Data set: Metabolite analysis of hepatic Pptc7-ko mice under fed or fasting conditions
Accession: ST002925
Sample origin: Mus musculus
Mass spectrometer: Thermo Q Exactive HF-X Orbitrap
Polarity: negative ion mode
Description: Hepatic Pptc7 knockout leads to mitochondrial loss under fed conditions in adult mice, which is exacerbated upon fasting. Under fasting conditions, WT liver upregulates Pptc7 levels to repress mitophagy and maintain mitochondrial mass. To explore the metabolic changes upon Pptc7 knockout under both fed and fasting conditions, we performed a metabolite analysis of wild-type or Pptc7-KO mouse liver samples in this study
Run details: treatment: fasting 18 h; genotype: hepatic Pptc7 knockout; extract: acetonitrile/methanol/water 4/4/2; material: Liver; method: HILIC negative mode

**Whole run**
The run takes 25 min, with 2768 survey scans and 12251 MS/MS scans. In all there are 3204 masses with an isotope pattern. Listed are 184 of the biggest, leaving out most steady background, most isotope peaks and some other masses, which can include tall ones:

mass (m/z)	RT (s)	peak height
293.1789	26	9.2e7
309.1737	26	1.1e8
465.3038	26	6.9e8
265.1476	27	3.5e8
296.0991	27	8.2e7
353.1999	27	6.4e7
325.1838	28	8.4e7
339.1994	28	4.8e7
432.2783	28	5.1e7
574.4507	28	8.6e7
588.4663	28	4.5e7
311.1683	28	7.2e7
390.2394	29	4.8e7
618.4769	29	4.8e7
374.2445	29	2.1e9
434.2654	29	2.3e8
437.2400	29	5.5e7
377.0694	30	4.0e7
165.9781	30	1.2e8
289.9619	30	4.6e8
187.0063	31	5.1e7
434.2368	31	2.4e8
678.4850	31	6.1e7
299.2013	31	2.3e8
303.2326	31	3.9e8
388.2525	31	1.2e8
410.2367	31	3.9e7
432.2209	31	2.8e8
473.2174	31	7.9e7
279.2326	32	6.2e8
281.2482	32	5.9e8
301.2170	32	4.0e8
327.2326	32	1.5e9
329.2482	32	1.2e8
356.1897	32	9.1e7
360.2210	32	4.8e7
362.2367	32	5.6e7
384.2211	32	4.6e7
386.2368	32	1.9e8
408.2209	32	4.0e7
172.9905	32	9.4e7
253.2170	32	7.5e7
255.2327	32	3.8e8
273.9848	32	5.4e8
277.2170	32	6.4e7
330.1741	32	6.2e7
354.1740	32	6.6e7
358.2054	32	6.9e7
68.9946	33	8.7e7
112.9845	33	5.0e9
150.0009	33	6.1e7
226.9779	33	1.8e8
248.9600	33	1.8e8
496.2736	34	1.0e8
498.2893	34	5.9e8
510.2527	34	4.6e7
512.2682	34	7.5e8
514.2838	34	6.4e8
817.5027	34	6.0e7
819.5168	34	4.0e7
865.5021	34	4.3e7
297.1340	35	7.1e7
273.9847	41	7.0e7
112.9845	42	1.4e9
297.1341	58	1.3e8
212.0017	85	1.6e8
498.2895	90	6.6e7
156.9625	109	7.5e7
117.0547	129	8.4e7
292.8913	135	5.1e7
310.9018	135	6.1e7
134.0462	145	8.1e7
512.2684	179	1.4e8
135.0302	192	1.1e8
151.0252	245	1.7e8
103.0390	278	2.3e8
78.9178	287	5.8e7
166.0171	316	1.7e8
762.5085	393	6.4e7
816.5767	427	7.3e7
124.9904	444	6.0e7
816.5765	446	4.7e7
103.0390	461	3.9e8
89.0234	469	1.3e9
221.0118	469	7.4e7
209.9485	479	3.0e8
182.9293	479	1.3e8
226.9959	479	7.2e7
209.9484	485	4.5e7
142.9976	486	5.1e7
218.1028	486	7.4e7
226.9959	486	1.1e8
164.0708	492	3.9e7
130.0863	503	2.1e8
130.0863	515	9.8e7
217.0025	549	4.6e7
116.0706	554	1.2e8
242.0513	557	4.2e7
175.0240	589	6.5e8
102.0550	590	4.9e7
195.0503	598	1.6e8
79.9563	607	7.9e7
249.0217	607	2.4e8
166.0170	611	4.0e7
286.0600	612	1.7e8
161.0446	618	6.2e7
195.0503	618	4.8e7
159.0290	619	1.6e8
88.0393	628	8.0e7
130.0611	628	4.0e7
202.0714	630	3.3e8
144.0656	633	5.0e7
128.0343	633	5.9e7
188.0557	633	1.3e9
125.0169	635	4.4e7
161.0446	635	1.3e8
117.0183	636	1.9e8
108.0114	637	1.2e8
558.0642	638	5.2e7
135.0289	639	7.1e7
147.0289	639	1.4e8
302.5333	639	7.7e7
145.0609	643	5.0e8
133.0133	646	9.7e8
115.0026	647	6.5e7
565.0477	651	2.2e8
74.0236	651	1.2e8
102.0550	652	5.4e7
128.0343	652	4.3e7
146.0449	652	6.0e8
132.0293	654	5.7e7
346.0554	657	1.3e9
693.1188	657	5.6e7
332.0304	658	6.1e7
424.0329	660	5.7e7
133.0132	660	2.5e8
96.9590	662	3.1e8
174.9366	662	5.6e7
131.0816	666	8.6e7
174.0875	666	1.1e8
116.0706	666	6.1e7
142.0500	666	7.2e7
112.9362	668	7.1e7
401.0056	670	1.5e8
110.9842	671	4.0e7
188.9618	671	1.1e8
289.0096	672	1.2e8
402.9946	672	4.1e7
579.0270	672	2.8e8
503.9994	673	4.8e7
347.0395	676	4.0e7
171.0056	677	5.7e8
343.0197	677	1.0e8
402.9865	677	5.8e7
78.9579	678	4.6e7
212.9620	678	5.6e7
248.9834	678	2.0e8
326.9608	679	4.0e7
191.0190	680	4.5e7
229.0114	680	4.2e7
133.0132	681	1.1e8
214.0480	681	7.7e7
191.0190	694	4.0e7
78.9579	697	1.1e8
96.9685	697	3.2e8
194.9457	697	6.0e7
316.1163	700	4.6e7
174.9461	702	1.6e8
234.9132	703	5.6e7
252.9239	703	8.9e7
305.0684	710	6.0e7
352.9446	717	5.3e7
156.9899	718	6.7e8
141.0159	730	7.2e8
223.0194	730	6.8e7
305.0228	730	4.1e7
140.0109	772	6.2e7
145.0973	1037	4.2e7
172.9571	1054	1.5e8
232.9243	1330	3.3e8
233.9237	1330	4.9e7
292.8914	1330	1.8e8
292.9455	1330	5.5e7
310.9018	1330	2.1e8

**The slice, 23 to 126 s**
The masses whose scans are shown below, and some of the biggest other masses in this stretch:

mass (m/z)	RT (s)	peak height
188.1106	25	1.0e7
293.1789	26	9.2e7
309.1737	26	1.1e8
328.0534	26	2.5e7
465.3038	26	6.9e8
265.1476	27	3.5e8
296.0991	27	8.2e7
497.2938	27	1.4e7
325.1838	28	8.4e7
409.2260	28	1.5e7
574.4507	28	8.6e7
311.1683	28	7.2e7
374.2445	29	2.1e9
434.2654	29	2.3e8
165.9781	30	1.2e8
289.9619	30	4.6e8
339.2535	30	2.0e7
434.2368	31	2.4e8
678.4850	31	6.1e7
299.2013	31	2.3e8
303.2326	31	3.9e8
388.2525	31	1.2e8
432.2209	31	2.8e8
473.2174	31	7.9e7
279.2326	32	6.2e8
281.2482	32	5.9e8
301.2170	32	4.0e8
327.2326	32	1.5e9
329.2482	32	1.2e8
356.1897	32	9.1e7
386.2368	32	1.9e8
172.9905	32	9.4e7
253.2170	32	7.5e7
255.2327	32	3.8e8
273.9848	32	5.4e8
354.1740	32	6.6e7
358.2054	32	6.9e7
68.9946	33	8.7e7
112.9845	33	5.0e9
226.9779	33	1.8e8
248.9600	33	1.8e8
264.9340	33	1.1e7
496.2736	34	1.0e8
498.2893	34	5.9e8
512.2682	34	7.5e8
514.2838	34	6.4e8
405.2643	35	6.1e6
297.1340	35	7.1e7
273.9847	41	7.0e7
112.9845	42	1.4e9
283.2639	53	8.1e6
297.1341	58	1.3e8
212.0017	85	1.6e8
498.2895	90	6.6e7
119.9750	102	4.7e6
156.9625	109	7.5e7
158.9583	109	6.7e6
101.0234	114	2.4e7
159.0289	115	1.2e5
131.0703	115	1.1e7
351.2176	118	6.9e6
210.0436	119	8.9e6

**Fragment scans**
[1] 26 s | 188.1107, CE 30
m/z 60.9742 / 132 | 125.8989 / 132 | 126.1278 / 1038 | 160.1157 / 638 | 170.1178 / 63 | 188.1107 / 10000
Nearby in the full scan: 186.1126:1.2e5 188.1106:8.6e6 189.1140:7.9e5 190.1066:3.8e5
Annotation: Precursor loses CO to 160.1157. Tentative formulas, best first: C9H18NOS-, score 0.60. Top candidate: [M-H]- of C9H19NOS.

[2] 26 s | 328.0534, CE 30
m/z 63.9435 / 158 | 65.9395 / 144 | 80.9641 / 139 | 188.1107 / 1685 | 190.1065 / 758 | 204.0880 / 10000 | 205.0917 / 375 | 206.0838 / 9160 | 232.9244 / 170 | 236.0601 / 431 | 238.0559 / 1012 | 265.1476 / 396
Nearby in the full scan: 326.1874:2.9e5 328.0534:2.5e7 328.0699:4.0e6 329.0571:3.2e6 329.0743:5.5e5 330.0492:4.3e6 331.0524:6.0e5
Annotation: Not annotated.

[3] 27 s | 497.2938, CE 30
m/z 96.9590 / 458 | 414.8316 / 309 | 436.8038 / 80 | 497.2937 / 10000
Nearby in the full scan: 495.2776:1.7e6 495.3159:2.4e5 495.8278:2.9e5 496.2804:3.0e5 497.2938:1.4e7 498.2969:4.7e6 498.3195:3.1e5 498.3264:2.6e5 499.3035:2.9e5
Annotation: Best ion formula, uncertain: C27H45O6S-.

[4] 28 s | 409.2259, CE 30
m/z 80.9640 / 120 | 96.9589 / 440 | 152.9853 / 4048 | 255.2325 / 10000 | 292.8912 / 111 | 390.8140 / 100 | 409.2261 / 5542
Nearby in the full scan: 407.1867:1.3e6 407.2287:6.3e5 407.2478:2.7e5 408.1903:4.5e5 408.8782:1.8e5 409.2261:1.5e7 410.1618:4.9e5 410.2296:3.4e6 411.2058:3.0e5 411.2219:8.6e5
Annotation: Composition C19H37O7S-; not identified further.

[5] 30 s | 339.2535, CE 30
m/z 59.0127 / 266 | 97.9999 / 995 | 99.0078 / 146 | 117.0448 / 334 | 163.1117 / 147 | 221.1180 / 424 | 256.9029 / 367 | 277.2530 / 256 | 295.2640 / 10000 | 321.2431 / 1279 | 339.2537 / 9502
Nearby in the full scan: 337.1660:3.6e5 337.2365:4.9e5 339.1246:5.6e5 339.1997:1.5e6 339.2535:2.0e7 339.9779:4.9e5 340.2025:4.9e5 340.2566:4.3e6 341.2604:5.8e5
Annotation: Best ion formula, uncertain: C20H35O4-. Another ion of the same compound would help confirm this.

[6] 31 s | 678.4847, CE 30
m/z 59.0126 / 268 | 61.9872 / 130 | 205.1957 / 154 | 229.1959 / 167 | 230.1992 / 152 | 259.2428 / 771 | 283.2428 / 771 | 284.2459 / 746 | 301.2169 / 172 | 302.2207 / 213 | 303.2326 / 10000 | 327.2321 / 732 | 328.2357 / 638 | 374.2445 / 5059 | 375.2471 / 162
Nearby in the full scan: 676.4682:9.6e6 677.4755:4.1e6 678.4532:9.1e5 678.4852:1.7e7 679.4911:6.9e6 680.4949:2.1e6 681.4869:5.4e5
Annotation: Best ion formula, uncertain: C39H69NO6P-. Another ion of the same compound would help confirm this.

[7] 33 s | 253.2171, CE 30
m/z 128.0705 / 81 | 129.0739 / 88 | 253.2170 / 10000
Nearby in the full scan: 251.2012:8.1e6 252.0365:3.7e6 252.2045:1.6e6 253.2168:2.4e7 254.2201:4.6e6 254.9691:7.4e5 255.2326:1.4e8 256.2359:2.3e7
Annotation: Composition C16H29O2-; not identified further. This scan alone may not settle the call.

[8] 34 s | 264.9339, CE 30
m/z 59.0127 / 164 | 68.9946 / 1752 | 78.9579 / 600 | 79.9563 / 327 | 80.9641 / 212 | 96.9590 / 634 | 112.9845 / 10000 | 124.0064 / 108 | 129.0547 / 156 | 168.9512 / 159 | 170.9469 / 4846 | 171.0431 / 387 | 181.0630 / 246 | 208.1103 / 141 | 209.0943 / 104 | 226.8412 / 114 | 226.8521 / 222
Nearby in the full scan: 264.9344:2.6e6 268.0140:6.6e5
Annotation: Reads as inorganic or metal-containing ion.

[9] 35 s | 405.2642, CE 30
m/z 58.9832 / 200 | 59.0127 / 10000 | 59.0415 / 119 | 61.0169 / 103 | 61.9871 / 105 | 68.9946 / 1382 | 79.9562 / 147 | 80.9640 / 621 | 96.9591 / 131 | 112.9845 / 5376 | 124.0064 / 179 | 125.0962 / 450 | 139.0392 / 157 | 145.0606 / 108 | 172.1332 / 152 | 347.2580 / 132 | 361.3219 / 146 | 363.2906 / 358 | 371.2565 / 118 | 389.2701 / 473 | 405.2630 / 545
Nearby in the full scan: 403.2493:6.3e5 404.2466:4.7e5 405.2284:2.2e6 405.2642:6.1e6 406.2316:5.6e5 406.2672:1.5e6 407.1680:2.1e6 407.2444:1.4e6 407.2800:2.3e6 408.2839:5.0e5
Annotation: Best ion formula, uncertain: C24H37O5-. This spectrum alone may not be enough to confirm it.

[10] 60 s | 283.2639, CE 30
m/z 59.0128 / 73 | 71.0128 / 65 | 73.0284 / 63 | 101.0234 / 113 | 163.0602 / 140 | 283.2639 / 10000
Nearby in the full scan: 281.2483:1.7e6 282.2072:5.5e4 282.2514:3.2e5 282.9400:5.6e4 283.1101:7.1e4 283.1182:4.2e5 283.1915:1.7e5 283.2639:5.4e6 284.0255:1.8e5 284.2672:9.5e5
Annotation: Fragments: 73.0284 C3H5O2-, 71.0128 C3H3O2-, 59.0128 C2H3O2-. C18H35O2-; most likely C18H36O2 as [M-H]-. No structure assigned.

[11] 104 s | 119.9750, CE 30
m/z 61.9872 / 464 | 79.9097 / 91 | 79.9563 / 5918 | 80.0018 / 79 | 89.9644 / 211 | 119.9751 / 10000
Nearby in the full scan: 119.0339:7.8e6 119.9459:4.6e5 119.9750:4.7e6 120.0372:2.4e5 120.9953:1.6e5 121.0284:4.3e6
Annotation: C2H2NO3S-; most likely C2H3NO3S as [M-H]-. No structure assigned.
Possible structures for C2H3NO3S [M-H]- (probability):
- cyanomethanesulfonic acid, N#CCS(=O)(=O)O: 0.11
- oxirene-2-sulfonamide, NS(=O)(=O)C1=CO1: 0.04
- none of these: 0.85

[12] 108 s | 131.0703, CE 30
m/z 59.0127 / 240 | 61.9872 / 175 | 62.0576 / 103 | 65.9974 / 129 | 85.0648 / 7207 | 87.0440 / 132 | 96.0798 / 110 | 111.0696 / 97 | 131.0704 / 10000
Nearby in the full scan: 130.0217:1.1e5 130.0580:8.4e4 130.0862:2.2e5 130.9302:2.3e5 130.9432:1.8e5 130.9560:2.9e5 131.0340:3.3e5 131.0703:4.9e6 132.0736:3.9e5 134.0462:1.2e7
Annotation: Composition C6H11O3-; not identified further.

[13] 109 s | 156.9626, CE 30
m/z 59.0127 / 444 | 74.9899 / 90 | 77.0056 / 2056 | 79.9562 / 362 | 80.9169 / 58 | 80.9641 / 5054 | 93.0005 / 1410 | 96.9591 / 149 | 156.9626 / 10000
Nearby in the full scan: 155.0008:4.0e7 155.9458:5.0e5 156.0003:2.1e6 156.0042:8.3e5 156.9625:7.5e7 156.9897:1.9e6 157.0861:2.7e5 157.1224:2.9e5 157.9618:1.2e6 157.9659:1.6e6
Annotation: Precursor loses SO3 to 77.0056. Tentatively 1-hydroxy-2-sulfosulfanylethane, O=S(=O)(O)SCCO (C2H6O4S2, [M-H]-).
Possible structures for C2H6O4S2 [M-H]- (probability):
- 1-hydroxy-2-sulfosulfanylethane, O=S(=O)(O)SCCO: 0.68
- sulfosulfanyloxyethane, CCOSS(=O)(=O)O: 0.06
- none of these: 0.26

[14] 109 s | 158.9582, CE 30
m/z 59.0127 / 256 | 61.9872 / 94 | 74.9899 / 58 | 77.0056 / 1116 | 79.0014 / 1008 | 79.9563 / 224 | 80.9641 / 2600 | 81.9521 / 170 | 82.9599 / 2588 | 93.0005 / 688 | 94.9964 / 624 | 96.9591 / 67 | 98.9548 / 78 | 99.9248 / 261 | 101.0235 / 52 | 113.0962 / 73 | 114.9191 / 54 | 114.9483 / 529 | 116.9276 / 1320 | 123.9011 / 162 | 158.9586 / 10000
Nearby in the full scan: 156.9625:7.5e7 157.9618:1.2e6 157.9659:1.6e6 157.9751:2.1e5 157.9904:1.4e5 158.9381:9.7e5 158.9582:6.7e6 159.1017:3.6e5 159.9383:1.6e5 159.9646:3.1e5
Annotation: Reads as inorganic or metal-containing ion.

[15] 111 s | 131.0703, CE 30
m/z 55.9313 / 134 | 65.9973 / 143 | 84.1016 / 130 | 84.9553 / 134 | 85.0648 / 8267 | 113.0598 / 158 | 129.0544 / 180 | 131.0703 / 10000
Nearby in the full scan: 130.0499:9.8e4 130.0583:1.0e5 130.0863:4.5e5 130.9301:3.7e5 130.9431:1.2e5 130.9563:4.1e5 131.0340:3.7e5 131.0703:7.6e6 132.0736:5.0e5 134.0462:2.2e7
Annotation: Composition C6H11O3-; not identified further.

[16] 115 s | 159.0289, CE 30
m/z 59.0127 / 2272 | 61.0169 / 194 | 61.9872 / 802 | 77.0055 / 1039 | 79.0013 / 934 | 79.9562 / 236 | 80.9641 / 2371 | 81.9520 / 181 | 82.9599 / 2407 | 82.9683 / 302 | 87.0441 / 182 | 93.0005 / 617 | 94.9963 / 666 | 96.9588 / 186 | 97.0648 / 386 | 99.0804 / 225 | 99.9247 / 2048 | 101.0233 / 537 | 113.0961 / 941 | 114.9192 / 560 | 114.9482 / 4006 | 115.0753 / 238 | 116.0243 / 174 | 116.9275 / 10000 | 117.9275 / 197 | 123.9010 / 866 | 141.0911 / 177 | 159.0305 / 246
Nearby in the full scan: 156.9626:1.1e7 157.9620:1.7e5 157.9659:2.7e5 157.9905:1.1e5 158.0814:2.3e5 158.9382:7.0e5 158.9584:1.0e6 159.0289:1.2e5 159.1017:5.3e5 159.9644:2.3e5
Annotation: Reads as inorganic or metal-containing ion. The spectrum may be mixed.

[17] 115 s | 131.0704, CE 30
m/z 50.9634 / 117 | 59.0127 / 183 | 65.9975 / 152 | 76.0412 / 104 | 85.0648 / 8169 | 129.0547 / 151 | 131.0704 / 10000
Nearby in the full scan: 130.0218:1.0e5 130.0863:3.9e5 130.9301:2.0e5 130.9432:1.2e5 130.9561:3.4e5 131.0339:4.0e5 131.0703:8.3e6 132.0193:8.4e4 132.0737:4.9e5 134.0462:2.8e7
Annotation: Composition C6H11O3-; not identified further.

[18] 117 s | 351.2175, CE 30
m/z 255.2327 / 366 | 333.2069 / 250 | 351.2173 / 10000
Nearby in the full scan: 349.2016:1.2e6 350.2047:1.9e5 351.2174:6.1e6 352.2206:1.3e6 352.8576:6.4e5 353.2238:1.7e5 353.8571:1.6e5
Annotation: Best ion formula, uncertain: C20H31O5-.

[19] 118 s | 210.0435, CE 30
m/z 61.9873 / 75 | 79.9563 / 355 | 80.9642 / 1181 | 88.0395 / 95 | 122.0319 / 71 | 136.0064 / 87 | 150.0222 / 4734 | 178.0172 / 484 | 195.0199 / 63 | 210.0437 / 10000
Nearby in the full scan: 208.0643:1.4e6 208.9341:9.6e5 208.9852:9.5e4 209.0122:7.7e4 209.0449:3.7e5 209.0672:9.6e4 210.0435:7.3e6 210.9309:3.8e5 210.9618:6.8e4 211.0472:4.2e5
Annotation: Composition C6H12NO5S-; not identified further. Class: Carboxylic acids and derivatives.

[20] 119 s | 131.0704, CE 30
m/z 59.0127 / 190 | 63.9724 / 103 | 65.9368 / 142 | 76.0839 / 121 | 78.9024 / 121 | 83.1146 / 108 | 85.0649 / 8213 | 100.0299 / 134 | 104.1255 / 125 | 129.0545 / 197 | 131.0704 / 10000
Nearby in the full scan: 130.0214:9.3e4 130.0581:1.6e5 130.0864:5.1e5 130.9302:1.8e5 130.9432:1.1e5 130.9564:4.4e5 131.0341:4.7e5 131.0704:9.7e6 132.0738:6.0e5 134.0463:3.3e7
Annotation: Composition C6H11O3-; not identified further.

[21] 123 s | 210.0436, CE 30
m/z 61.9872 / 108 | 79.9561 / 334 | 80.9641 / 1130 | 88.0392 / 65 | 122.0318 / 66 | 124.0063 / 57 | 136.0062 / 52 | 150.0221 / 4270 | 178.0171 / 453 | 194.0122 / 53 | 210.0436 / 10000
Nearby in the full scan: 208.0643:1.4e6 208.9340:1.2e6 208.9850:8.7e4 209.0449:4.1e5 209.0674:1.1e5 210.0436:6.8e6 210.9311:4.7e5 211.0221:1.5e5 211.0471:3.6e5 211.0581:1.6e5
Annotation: Composition C6H12NO5S-; not identified further.

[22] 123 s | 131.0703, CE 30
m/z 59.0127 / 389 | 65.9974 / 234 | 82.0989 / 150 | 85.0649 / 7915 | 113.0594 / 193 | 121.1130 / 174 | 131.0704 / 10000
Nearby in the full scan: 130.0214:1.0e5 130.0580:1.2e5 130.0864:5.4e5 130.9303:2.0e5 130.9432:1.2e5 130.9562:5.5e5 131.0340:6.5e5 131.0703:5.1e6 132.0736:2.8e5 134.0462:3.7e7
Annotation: Assigned ions: 85.0649 C5H9O-, 59.0127 C2H3O2-. Composition C6H11O3-; not identified further.

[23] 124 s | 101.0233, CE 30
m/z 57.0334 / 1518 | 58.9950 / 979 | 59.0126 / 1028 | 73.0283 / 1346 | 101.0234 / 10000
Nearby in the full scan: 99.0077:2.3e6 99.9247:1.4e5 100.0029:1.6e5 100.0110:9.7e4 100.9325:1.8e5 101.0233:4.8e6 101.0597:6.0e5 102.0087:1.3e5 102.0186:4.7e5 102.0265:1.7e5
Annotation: Composition C4H5O3-; not identified further.

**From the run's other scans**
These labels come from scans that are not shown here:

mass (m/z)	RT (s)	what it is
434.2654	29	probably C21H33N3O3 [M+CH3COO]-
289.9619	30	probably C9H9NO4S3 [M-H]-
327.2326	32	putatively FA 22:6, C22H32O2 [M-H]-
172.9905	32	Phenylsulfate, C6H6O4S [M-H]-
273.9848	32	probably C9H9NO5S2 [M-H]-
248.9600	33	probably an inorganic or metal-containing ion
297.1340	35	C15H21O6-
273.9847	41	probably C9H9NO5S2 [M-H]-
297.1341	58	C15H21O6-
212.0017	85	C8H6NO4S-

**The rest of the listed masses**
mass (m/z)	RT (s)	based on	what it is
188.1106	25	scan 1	no label
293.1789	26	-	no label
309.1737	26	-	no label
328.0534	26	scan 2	no label
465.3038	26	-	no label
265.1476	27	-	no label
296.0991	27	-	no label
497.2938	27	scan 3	tentatively C27H45O6S-
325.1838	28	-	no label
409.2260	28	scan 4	probably C19H37O7S-
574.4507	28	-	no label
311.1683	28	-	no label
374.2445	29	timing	probably [M-H]- of the molecule that gives 434.2654 (C21H33N3O3)
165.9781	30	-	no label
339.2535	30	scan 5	tentatively C20H35O4-
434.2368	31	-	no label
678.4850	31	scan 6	tentatively C39H69NO6P-
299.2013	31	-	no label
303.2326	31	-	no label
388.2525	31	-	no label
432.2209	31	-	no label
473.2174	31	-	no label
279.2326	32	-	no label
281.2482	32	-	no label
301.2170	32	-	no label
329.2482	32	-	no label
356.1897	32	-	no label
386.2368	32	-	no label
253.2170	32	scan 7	probably C16H29O2-
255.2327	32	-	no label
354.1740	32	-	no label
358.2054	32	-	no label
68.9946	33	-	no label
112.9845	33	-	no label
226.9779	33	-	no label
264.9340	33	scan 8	probably an inorganic or metal-containing ion
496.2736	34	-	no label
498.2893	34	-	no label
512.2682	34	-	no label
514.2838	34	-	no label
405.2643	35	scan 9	tentatively C24H37O5-
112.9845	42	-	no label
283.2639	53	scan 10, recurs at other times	probably C18H36O2 [M-H]- (perhaps background, or a peak's tail)
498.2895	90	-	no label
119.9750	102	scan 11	probably C2H3NO3S [M-H]-
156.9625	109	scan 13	tentatively 1-hydroxy-2-sulfosulfanylethane, C2H6O4S2 [M-H]-
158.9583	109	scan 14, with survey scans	probably an isotope peak of 156.9625
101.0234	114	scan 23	C4H5O3-
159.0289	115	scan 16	probably an inorganic or metal-containing ion
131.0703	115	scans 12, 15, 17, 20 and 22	C6H11O3-
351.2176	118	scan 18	tentatively C20H31O5-
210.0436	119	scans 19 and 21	C6H12NO5S-

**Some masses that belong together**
- At 29 s, 2 masses probably come from one molecule, C21H33N3O3: 434.2654 [M+CH3COO]- and 374.2445 [M-H]-.